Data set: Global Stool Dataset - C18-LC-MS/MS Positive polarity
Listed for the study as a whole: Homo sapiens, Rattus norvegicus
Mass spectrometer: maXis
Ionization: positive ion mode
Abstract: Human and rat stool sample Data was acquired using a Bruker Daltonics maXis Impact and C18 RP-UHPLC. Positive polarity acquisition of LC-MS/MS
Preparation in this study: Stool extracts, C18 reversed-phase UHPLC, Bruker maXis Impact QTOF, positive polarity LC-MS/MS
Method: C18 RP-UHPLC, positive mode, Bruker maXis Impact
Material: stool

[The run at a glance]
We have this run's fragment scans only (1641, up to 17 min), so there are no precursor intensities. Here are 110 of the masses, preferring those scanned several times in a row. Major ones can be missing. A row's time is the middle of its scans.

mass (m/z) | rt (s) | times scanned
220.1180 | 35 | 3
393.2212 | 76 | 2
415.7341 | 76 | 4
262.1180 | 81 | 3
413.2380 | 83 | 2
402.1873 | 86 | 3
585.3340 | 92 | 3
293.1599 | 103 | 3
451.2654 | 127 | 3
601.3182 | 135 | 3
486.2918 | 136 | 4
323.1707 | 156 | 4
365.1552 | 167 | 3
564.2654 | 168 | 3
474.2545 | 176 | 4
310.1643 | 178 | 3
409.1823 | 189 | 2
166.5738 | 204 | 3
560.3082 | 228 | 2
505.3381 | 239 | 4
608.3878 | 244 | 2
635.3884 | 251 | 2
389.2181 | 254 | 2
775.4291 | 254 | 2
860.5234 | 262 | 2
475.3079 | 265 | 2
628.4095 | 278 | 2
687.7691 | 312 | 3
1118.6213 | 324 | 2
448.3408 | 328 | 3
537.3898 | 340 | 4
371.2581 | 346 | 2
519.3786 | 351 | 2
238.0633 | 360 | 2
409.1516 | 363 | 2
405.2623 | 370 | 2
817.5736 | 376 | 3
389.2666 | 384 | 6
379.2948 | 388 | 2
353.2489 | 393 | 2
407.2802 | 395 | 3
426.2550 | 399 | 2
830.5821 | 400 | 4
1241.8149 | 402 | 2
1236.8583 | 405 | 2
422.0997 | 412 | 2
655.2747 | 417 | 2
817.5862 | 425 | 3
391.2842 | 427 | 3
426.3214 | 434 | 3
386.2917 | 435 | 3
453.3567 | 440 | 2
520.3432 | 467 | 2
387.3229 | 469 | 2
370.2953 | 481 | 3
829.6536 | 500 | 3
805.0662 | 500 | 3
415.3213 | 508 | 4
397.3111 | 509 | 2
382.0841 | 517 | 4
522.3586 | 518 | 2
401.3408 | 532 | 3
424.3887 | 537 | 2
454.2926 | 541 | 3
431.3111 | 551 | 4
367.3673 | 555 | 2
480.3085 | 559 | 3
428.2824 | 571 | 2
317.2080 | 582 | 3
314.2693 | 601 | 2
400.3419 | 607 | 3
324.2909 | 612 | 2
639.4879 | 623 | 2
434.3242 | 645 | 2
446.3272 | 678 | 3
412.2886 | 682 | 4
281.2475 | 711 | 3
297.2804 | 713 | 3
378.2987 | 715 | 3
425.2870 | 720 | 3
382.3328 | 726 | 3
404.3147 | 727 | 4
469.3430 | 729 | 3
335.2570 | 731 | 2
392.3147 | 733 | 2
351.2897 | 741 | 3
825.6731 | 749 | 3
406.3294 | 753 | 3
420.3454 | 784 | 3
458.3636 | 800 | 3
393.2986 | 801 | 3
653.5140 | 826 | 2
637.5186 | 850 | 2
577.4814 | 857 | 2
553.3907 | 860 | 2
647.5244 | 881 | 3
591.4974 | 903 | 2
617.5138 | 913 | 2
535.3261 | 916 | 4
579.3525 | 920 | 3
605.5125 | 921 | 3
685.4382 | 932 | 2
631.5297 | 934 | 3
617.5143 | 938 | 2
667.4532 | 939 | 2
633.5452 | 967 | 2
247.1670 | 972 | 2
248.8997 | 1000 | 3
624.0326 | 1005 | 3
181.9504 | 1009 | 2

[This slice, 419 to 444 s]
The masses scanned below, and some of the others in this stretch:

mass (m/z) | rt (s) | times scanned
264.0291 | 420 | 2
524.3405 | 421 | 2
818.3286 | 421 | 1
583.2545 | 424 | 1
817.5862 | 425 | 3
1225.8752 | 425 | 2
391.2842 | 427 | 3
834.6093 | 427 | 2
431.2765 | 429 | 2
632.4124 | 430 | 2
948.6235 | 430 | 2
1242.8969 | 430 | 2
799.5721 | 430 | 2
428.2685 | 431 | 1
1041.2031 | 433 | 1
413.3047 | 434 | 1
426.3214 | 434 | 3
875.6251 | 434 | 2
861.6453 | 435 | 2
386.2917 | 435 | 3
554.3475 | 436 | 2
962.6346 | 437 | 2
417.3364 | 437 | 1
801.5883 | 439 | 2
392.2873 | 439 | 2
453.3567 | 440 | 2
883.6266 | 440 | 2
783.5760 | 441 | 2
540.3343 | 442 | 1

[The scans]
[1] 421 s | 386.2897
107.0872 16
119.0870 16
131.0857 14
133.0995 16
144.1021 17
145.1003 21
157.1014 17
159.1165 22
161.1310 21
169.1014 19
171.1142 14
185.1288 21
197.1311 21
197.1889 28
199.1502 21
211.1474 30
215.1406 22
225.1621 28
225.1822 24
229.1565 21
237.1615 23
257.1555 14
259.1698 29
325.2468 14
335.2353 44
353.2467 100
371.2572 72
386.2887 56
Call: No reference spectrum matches. No formula scored well. By mass alone: 169.1014 C13H13+, 159.1165 C12H15+, 157.1014 C12H13+, 131.0857 C10H11+.

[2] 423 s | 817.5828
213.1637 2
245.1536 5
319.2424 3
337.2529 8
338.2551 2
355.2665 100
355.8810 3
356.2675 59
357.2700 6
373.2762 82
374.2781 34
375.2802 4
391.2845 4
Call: Ion formula C48H81O10+; adduct and structure open.
Annotated peaks: 245.1536 = C16H21O2+; 337.2529 = C24H33O+; 373.2762 = C24H37O3+

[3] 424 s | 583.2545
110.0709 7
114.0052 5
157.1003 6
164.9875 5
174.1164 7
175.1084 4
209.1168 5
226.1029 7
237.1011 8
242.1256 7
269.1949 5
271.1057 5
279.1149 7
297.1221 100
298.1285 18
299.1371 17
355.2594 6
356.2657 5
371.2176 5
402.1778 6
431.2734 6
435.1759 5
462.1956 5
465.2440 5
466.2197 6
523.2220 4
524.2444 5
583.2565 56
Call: Tentative composition C33H35N4O6+.
Annotated peaks: 110.0709 = C5H8N3+; 157.1003 = C12H13+; 175.1084 = C7H15N2O3+; 209.1168 = C12H17O3+; 226.1029 = C6H16N3O6+; 237.1011 = C15H13N2O+; 269.1949 = C13H25N4O2+; 297.1221 = C17H17N2O3+; 298.1285 = C14H20NO6+; 435.1759 = C26H27O6+; 466.2197 = C27H32NO6+; 523.2220 = C32H31N2O5+ loss of CH4N2O; 583.2565 = C33H35N4O6+ precursor

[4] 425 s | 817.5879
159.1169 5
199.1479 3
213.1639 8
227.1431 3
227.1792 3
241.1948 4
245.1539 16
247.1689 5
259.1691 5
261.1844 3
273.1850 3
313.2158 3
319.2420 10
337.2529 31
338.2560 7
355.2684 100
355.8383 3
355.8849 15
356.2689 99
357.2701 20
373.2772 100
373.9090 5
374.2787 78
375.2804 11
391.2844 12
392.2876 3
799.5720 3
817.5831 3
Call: Ion formula C48H81O10+; adduct and structure open. Class: Steroids and steroid derivatives.
Annotated peaks: 159.1169 = C12H15+; 213.1639 = C16H21+; 241.1948 = C18H25+; 245.1539 = C16H21O2+; 247.1689 = C16H23O2+; 259.1691 = C17H23O2+; 319.2420 = C24H31+; 337.2529 = C24H33O+; 391.2844 = C24H39O4+; 817.5831 = C48H81O10+ precursor

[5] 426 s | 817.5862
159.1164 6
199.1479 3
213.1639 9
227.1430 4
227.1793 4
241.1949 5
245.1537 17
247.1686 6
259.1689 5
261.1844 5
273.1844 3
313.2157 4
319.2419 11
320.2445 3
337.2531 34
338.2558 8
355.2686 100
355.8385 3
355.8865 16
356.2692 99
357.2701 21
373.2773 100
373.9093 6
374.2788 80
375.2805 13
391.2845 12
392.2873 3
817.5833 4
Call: Ion formula C48H81O10+; adduct and structure open.
Annotated peaks: 159.1164 = C12H15+; 213.1639 = C16H21+; 241.1949 = C18H25+; 245.1537 = C16H21O2+; 247.1686 = C16H23O2+; 259.1689 = C17H23O2+; 261.1844 = C17H25O2+; 319.2419 = C24H31+; 337.2531 = C24H33O+; 391.2845 = C24H39O4+; 817.5833 = C48H81O10+ precursor

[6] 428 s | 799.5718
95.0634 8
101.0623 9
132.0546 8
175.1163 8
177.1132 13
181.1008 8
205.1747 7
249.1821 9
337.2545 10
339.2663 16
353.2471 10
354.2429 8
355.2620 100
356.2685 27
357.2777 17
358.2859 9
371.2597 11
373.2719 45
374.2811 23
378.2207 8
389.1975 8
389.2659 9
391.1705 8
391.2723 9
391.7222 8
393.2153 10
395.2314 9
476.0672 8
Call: Ion formula C48H79O9+; adduct and structure open. Another ion of the same compound would help confirm this.
Annotated peaks: 181.1008 = C14H13+; 337.2545 = C24H33O+; 339.2663 = C24H35O+; 353.2471 = C24H33O2+; 355.2620 = C24H35O2+; 357.2777 = C24H37O2+; 371.2597 = C24H35O3+; 373.2719 = C24H37O3+; 389.1975 = C22H29O6+; 389.2659 = C24H37O4+; 391.1705 = C28H23O2+

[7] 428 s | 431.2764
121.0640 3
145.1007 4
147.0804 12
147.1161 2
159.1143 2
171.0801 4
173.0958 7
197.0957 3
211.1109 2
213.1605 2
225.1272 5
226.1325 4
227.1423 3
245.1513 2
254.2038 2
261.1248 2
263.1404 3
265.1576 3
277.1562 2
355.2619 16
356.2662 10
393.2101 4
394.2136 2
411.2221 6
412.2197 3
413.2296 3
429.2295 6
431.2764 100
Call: Ion formula C24H40NaO5+; adduct and structure open. This scan alone may not settle the call.
Annotated peaks: 121.0640 = C8H9O+; 145.1007 = C11H13+; 147.0804 = C10H11O+; 147.1161 = C11H15+; 171.0801 = C12H11O+; 173.0958 = C12H13O+; 197.0957 = C14H13O+; 225.1272 = C16H17O+; 431.2764 = C24H40NaO5+ precursor

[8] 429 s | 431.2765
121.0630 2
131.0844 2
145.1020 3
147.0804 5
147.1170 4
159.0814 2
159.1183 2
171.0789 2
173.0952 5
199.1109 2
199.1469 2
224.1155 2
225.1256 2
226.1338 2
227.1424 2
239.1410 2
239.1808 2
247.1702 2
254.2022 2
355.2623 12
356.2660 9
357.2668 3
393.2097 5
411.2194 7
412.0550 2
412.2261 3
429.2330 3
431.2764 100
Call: Ion formula C24H40NaO5+; adduct and structure open. This scan alone may not settle the call.
Annotated peaks: 121.0630 = C6H10NaO+; 145.1020 = C11H13+; 147.0804 = C10H11O+; 147.1170 = C11H15+; 159.0814 = C11H11O+; 173.0952 = C12H13O+; 227.1424 = C16H19O+; 239.1410 = C15H20NaO+; 247.1702 = C16H23O2+; 431.2764 = C24H40NaO5+ precursor

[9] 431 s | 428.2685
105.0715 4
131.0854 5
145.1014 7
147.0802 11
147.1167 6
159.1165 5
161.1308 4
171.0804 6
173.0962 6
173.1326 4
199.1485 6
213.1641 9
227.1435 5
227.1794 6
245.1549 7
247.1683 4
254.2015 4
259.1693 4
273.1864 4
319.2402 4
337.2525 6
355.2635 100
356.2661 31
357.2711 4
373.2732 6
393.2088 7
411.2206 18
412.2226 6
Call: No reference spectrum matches. No formula scored well. By mass alone: 159.1165 C12H15+, 147.1167 C11H15+, 145.1014 C11H13+, 131.0854 C10H11+.

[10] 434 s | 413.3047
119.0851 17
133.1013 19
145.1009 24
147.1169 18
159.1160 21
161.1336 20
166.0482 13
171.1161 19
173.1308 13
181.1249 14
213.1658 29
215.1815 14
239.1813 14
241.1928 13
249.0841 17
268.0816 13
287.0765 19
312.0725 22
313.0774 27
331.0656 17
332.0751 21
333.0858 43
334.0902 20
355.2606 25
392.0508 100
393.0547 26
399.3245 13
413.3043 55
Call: Tentative composition C27H41O3+.

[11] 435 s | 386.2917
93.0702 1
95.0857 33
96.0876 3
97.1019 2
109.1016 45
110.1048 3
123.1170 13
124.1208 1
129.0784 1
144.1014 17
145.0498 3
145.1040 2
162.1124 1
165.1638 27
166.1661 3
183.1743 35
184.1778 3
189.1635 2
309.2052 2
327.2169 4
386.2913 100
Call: Likely formula C21H39NO5 ([M+H]+, ion C21H40NO5+).
Annotated peaks: 95.0857 = C7H11+; 97.1019 = C7H13+; 109.1016 = C8H13+; 123.1170 = C9H15+; 144.1014 = C7H14NO2+; 145.0498 = C6H9O4+; 165.1638 = C12H21+; 183.1743 = C12H23O+; 189.1635 = C14H21+; 327.2169 = C18H31O5+ loss of C3H9N; 386.2913 = C21H40NO5+ precursor

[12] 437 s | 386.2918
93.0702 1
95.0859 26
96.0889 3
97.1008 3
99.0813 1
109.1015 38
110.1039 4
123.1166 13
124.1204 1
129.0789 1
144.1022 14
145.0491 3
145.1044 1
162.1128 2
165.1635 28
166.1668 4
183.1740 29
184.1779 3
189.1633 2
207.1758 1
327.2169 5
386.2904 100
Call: Likely formula C21H39NO5 ([M+H]+, ion C21H40NO5+).
Annotated peaks: 95.0859 = C7H11+; 97.1008 = C7H13+; 109.1015 = C8H13+; 123.1166 = C9H15+; 144.1022 = C7H14NO2+; 145.0491 = C6H9O4+; 162.1128 = C7H16NO3+; 165.1635 = C12H21+; 183.1740 = C12H23O+; 189.1633 = C14H21+; 327.2169 = C18H31O5+ loss of C3H9N; 386.2904 = C21H40NO5+ precursor

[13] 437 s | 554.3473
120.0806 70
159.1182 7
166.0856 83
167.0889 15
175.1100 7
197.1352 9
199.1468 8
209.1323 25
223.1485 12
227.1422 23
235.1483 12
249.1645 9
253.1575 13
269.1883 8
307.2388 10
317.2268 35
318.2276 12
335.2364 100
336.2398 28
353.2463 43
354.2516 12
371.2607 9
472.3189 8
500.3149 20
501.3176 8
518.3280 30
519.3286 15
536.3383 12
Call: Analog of Phe-CA (CC(CCC(=O)NC(Cc1ccccc1)C(=O)O)C1CCC2C3C(O)CC4CC(O)CCC4(C)C3CC(O)C12C); mass difference -2.0157, -H2. (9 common, 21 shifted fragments) Ion C33H48NO6+, neutral C33H47NO6. The scaffold is a hypothesis.
Annotated peaks: 120.0806 = C8H10N+; 166.0856 = C9H12NO2+; 199.1468 = C15H19+; 209.1323 = C16H17+; 223.1485 = C17H19+; 227.1422 = C16H19O+; 235.1483 = C18H19+; 253.1575 = C18H21O+; 307.2388 = C23H31+; 317.2268 = C24H29+; 335.2364 = C24H31O+; 353.2463 = C24H33O2+; 500.3149 = C33H42NO3+ loss of 3 H2O

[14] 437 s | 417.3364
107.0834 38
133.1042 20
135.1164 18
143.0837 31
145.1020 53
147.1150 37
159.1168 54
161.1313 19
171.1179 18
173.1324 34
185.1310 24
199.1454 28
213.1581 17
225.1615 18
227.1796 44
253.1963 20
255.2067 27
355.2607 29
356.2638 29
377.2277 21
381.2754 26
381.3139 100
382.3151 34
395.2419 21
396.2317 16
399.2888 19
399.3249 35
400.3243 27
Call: Ion formula C27H45O3+; adduct and structure open. Much of the strong signal is not assigned to this ion.

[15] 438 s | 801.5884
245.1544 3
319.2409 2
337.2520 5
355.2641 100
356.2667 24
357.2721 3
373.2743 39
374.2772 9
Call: Tentative composition C48H81O9+. Another ion of the same compound would help confirm this.
Annotated peaks: 337.2520 = C24H33O+; 355.2641 = C24H35O2+; 373.2743 = C24H37O3+

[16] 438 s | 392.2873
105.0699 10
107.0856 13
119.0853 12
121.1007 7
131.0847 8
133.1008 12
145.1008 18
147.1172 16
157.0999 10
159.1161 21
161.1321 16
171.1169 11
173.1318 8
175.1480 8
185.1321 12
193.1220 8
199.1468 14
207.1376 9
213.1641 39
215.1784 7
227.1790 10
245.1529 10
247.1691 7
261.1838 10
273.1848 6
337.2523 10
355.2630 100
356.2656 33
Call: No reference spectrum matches. No formula scored well. By mass alone: 171.1169 C13H15+, 161.1321 C12H17+, 147.1172 C11H15+, 145.1008 C11H13+, 133.1008 C10H13+, 119.0853 C9H11+, 107.0856 C8H11+, 105.0699 C8H9+.

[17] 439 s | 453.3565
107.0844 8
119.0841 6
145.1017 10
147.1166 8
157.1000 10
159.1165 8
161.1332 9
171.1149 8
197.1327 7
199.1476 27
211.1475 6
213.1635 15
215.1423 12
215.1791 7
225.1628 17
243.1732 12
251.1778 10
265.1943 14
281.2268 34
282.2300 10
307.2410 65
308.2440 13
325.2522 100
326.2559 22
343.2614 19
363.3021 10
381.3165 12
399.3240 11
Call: Ion formula C27H49O5+; adduct and structure open. Much of the strong signal is not assigned to this ion.

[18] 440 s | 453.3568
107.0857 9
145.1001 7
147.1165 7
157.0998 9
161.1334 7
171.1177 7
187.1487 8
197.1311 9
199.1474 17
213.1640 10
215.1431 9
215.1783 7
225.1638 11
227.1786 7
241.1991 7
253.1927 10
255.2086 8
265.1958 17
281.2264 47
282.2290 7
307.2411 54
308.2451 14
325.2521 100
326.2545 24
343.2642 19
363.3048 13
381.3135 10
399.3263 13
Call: Ion formula C27H49O5+; adduct and structure open. Much of the strong signal is not assigned to this ion.

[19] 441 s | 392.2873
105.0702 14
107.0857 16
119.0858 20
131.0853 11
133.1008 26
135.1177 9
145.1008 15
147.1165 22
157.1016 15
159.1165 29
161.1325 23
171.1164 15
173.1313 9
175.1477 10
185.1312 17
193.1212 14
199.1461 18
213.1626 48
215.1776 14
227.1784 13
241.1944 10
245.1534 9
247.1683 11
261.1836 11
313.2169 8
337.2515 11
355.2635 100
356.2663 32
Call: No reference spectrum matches. No formula scored well. By mass alone: 161.1325 C12H17+, 159.1165 C12H15+, 157.1016 C12H13+, 147.1165 C11H15+, 145.1008 C11H13+, 135.1177 C10H15+, 133.1008 C10H13+, 131.0853 C10H11+, 119.0858 C9H11+, 107.0857 C8H11+, 105.0702 C8H9+.

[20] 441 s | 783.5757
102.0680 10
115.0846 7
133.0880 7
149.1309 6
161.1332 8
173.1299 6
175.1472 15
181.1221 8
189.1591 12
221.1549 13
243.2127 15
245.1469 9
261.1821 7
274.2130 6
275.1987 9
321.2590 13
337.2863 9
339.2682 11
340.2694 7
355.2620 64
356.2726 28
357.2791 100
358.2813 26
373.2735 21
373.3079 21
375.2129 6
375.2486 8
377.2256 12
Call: Tentatively CC(CCC(=O)O)C1CCC2C3C(O)CC4CC(OC(=O)CCC(C)C5CCC6C7C(O)CC8CC(O)CCC8(C)C7CC(O)C56C)CCC4(C)C3CCC12C or a related isomer (C48H78O8, [M+H]+). This scan alone may not settle the call.
Annotated peaks: 149.1309 = C11H17+; 161.1332 = C12H17+; 175.1472 = C13H19+; 181.1221 = C11H17O2+; 221.1549 = C14H21O2+; 275.1987 = C18H27O2+; 321.2590 = C24H33+; 337.2863 = C25H37+; 339.2682 = C24H35O+; 355.2620 = C24H35O2+; 357.2791 = C24H37O2+; 373.2735 = C24H37O3+; 373.3079 = C25H41O2+; 377.2256 = C29H29+
Possible structures for C48H78O8 [M+H]+ (probability): 0.27 CC(CCC(=O)O)C1CCC2C3C(O)CC4CC(OC(=O)CCC(C)C5CCC6C7C(O)CC8CC(O)CCC8(C)C7CC(O)C56C)CCC4(C)C3CCC12C; 0.07 CC(CCC(=O)OC1CCC2(C)C(C1)CC(O)C1C2CC(O)C2(C)C(C(C)CCC(=O)O)CCC12)C1CCC2C3CCC4CC(O)CCC4(C)C3CC(O)C12C; 0.05 CC(CCC(=O)OC1CCC2(C)C(C1)CC(O)C1C2CC(O)C2(C)C(C(C)CCC(=O)O)CCC12)C1CCC2C3C(O)CC4CC(O)CCC4(C)C3CCC12C; 0.61 other

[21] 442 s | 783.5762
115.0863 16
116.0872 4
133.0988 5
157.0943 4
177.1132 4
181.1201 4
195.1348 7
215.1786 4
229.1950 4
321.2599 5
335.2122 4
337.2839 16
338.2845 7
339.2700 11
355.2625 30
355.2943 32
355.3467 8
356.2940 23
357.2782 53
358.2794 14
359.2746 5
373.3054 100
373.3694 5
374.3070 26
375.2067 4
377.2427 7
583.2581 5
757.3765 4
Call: Tentative composition C48H79O8+. This scan alone may not settle the call. Much of the strong signal is not assigned to this ion.

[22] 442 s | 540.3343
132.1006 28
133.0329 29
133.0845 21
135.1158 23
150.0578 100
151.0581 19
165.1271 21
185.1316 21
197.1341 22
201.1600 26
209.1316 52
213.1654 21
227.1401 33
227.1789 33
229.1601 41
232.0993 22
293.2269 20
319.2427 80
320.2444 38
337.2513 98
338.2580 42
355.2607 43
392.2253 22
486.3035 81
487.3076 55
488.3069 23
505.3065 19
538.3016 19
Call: C29H49NO6S, [M+H]+: Met-CA or an isomer (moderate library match). CSCCC(NC(=O)CCC(C)C1CCC2C3C(O)CC4CC(O)CCC4(C)C3CC(O)C12C)C(=O)O.
Annotated peaks: 133.0329 = C5H9O2S+; 150.0578 = C5H12NO2S+; 151.0581 = C9H11S+; 185.1316 = C14H17+; 209.1316 = C16H17+; 227.1789 = C17H23+; 232.0993 = C10H18NO3S+; 319.2427 = C21H35S+; 355.2607 = C24H35O2+; 486.3035 = C29H44NO3S+ loss of 3 H2O; 487.3076 = C26H47O6S+ loss of C3H3N

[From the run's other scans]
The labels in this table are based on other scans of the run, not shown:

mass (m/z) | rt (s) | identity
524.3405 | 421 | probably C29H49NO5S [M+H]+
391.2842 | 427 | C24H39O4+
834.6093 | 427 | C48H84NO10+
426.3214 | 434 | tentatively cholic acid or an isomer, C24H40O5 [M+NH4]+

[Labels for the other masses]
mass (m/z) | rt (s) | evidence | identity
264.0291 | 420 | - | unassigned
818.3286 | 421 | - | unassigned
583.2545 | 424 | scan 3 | tentatively C33H35N4O6+
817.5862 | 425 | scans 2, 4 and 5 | C48H81O10+
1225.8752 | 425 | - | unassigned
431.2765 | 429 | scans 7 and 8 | probably C24H40NaO5+
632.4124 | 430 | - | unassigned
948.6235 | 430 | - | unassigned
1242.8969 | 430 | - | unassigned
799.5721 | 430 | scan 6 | probably C48H79O9+
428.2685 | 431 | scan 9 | unassigned
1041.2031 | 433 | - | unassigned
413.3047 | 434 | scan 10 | tentatively C27H41O3+
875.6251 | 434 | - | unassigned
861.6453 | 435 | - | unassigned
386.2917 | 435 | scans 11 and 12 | probably C21H39NO5 [M+H]+
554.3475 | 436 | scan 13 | C33H48NO6+
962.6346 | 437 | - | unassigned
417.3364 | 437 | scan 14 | probably C27H45O3+ (the spectrum may be mixed)
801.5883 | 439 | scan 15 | tentatively C48H81O9+
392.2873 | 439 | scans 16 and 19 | unassigned
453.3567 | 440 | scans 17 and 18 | probably C27H49O5+ (the spectrum may be mixed)
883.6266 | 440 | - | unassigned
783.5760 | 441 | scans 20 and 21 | tentatively CC(CCC(=O)O)C1CCC2C3C(O)CC4CC(OC(=O)CCC(C)C5CCC6C7C(O)CC8CC(O)CCC8(C)C7CC(O)C56C)CCC4(C)C3CCC12C or an isomer, C48H78O8 [M+H]+
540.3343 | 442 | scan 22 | tentatively Met-CA or an isomer, C29H49NO6S [M+H]+